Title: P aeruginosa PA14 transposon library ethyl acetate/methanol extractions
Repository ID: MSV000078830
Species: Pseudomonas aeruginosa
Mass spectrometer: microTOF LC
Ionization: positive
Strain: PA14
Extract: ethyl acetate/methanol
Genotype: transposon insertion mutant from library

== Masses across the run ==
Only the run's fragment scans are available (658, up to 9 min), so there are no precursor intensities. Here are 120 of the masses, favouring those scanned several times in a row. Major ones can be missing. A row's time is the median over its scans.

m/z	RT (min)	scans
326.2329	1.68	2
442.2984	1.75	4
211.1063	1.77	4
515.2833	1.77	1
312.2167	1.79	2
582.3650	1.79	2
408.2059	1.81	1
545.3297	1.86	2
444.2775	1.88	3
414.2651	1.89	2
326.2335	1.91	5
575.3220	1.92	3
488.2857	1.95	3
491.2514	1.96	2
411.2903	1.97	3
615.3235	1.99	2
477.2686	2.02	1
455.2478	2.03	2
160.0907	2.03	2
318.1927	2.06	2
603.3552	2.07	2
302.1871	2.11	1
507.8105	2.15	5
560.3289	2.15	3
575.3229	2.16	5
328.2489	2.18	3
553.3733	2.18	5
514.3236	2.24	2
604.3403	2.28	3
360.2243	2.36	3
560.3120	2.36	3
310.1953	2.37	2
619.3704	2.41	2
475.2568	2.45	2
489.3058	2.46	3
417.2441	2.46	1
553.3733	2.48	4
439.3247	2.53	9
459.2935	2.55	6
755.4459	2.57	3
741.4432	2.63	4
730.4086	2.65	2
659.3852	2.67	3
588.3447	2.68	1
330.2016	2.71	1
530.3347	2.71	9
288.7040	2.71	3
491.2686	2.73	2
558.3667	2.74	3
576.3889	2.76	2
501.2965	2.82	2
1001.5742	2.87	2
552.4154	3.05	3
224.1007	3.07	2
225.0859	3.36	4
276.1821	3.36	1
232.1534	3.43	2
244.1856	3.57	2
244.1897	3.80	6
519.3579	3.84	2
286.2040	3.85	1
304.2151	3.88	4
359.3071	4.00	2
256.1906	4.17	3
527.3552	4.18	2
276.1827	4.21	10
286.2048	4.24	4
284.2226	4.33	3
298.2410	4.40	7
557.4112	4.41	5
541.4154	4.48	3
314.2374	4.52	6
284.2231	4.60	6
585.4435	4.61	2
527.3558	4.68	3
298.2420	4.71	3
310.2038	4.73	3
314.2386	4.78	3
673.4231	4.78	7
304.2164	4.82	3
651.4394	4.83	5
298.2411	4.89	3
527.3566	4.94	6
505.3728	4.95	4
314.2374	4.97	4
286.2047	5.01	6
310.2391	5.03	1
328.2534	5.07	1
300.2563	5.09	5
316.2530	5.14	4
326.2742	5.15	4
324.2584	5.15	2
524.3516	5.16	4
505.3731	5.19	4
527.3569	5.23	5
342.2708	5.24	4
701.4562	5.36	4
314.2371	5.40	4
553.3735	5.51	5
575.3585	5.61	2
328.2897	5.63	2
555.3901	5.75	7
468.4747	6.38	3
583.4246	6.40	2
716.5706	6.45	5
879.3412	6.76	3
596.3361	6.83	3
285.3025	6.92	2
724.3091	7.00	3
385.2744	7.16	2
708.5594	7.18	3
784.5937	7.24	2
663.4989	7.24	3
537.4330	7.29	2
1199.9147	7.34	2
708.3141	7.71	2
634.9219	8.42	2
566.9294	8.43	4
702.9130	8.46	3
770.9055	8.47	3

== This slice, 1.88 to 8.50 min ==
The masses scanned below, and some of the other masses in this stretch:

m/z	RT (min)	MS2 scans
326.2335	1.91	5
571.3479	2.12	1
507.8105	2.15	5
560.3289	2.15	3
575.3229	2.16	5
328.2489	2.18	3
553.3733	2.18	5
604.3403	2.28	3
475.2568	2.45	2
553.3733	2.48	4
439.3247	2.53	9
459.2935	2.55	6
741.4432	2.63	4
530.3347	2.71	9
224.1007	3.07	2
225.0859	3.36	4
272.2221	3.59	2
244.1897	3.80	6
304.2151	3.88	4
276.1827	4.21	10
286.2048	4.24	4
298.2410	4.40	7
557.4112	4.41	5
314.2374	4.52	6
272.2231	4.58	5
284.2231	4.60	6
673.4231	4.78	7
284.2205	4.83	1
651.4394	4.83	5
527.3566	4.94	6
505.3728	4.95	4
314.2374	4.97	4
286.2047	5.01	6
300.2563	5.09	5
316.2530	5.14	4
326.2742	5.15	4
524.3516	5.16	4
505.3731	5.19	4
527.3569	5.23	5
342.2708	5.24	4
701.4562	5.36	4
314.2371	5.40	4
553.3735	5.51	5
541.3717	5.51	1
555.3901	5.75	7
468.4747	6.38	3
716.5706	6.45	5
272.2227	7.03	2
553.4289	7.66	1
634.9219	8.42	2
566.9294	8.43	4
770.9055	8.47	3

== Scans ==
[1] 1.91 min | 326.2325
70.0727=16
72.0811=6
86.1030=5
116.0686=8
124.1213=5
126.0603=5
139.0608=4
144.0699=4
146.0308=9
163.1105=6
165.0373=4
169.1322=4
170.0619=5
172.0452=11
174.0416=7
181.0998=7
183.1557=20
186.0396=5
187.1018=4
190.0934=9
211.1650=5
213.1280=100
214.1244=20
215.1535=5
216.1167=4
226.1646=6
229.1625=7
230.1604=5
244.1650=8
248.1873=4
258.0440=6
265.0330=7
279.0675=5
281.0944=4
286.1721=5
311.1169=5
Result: Best ion formula, uncertain: C18H32NO4+. Confidence 0.68.

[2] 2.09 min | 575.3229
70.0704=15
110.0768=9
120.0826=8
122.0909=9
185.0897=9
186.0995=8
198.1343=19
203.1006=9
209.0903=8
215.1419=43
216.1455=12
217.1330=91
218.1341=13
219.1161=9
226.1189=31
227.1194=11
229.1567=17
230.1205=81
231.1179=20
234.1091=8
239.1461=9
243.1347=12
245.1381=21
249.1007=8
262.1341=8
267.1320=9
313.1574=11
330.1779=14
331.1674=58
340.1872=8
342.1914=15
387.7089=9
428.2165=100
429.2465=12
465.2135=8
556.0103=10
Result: Best ion formula, uncertain: C26H44N6NaO7+. Another ion of the same compound would help confirm this. Confidence 0.71.

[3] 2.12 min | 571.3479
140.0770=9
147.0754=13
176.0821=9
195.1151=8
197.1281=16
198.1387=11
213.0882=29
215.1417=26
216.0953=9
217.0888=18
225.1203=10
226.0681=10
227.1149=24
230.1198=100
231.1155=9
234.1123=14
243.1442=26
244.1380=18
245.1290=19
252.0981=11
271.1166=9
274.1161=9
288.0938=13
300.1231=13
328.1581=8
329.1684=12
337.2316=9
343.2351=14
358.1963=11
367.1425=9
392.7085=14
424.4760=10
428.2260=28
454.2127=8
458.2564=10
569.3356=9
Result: Best ion formula, uncertain: C26H47N6O8+. Another ion of the same compound would help confirm this. Confidence 0.75.

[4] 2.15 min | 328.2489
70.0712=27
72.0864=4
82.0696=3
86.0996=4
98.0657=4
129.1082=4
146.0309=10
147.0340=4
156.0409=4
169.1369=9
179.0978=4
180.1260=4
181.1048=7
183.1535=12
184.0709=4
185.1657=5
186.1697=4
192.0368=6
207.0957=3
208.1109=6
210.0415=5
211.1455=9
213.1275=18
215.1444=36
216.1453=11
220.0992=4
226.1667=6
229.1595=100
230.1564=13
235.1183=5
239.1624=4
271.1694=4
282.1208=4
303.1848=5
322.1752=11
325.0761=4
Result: Assigned ions: 229.1595 C16H21O+, 215.1444 C15H19O+. Best ion formula, uncertain: C18H34NO4+. Confidence 0.56.

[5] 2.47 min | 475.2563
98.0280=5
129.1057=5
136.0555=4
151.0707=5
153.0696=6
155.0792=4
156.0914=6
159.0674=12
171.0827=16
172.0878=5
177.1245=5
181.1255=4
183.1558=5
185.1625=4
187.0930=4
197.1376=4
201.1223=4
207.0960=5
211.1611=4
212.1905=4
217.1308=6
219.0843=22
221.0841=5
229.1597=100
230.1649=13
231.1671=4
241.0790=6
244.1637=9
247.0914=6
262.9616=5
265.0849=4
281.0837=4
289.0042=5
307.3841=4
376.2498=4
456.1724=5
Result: Likely formula C24H34N4O6 ([M+H]+, ion C24H35N4O6+). This scan alone may not settle the call. Confidence 0.83.
Chance of each structure for C24H34N4O6 [M+H]+: CC(C)C(N)C(=O)N1CCCC1C(=O)NC(Cc1ccc(O)cc1)C(=O)N1CCCC1C(=O)O (in silico), p=15% | not listed, p=85%

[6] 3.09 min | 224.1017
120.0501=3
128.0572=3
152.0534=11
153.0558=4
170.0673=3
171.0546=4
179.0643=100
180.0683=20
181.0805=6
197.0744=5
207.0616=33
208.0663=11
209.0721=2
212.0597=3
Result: The ion is C13H11N4+. The selected precursor is its M+1 isotope peak.

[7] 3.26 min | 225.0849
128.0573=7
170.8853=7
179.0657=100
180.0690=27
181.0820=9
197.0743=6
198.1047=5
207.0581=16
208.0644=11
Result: Best ion formula, uncertain: C13H10N3O+. The selected precursor is its M+1 isotope peak.

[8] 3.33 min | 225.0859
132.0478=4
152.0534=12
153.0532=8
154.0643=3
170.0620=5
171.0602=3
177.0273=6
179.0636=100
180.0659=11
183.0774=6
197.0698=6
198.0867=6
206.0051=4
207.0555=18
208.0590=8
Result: Best ion formula, uncertain: C13H10N3O+. The selected precursor is its M+1 isotope peak.

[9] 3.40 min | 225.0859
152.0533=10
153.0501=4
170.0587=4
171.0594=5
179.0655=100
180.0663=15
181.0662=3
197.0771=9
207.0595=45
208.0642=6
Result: The ion is C13H10N3O+. The selected precursor is its M+1 isotope peak.

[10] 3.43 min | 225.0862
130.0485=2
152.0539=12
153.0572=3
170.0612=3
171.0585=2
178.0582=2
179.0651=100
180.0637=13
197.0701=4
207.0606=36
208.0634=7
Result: Losses from the precursor: CH3NO to 180.0637. The ion is C13H10N3O+. The selected precursor is its M+1 isotope peak.

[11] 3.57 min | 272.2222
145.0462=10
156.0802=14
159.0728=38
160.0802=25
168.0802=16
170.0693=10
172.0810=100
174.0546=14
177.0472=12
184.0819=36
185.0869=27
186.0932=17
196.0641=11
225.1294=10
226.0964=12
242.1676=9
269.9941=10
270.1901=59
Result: Best ion formula, uncertain: C15H30NO3+. This scan alone may not settle the call. Some main peaks are unassigned, so the spectrum may be mixed.

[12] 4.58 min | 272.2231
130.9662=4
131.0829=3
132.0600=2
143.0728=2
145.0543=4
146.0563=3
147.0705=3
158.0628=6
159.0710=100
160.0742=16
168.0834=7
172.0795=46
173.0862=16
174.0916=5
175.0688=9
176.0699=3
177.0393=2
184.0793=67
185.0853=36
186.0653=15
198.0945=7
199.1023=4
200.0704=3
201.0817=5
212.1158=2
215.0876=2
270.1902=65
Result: Best ion formula, uncertain: C15H30NO3+. This scan alone may not settle the call. Some main peaks are unassigned, so the spectrum may be mixed.

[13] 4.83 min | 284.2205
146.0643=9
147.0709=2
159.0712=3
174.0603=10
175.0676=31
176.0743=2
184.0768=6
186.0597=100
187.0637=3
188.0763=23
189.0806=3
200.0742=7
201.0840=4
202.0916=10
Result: Reads as calcium adduct ion (CaC14H32N2O+). Confidence 0.84.

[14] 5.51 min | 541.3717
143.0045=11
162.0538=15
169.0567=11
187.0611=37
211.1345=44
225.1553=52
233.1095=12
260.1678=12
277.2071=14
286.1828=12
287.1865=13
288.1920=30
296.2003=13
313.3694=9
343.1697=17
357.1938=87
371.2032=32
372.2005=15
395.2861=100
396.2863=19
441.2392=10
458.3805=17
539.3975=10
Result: Best ion formula, uncertain: C30H53O8+. Another ion of the same compound would help confirm this. Confidence 0.62.

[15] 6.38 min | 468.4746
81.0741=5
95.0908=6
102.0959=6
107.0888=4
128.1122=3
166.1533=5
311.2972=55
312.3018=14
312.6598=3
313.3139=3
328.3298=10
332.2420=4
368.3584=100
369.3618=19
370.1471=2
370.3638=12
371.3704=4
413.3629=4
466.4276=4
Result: Best ion formula, uncertain: C30H62NO2+.

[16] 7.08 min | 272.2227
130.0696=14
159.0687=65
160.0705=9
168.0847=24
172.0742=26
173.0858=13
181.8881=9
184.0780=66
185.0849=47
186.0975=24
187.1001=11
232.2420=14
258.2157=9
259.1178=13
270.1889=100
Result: Best ion formula, uncertain: C15H30NO3+. This scan alone may not settle the call. Some main peaks are unassigned, so the spectrum may be mixed.

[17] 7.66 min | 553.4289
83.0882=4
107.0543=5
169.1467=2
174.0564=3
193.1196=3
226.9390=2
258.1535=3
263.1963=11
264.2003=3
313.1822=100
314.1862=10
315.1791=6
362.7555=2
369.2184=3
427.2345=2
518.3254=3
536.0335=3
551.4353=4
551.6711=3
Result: Best ion formula, uncertain: C34H58NaO4+. This scan alone may not settle the call. Some main peaks are unassigned, so the spectrum may be mixed.

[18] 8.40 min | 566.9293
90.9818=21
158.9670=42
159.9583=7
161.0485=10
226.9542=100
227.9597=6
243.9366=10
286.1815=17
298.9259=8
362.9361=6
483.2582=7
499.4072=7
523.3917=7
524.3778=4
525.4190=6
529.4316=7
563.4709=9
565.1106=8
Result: Reads as inorganic or metal-containing ion. This scan alone may not settle the call. Confidence 0.74.

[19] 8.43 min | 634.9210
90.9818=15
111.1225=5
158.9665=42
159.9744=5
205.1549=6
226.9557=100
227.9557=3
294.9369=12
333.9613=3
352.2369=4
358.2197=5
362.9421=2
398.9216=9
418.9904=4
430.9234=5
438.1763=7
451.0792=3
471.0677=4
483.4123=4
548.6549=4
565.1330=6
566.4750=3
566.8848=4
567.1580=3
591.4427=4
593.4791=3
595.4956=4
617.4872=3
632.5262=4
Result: Reads as inorganic or metal-containing ion. Confidence 0.80.

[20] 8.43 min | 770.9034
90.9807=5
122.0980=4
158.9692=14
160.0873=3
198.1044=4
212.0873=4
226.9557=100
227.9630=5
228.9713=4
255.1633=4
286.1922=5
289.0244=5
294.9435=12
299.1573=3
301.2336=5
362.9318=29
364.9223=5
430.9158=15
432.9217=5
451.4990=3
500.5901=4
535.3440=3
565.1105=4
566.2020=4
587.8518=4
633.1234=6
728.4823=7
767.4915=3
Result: Reads as salt cluster ion (C12H22O20P2Na8K+). Confidence 0.59.

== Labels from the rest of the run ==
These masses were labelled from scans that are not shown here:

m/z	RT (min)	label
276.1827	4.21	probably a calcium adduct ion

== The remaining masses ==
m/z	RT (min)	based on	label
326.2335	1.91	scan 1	tentatively C18H32NO4+
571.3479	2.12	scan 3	tentatively C26H47N6O8+
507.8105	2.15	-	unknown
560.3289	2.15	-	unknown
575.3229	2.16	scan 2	tentatively C26H44N6NaO7+
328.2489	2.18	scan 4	tentatively C18H34NO4+
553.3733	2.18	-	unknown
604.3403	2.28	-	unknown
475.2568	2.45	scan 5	probably C24H34N4O6 [M+H]+
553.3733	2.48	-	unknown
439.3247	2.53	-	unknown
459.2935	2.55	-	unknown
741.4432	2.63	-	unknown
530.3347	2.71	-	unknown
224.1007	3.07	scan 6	perhaps an isotope peak of C13H11N4+
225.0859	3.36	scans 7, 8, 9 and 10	perhaps an isotope peak of C13H10N3O+
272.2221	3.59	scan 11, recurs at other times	tentatively C15H30NO3+ (the spectrum may be mixed) (perhaps background, or a peak's tail)
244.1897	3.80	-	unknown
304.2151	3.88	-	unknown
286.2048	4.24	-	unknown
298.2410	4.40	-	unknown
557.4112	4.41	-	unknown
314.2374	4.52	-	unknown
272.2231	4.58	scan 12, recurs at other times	tentatively C15H30NO3+ (the spectrum may be mixed) (perhaps background, or a peak's tail)
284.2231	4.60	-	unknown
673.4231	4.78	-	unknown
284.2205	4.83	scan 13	probably a calcium adduct ion
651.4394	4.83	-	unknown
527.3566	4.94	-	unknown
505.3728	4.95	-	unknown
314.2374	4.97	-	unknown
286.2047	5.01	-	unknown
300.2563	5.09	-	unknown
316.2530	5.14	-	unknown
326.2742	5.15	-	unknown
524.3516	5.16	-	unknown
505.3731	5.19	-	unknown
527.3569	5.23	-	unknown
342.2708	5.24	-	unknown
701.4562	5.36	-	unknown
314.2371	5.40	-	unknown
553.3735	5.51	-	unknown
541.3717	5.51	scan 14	tentatively C30H53O8+
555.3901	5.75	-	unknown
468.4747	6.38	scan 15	tentatively C30H62NO2+
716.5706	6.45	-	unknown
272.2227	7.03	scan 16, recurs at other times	tentatively C15H30NO3+ (the spectrum may be mixed) (perhaps background, or a peak's tail)
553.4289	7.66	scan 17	tentatively C34H58NaO4+ (the spectrum may be mixed)
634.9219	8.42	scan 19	probably an inorganic or metal-containing ion
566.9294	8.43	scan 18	probably an inorganic or metal-containing ion
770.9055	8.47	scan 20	probably a salt cluster ion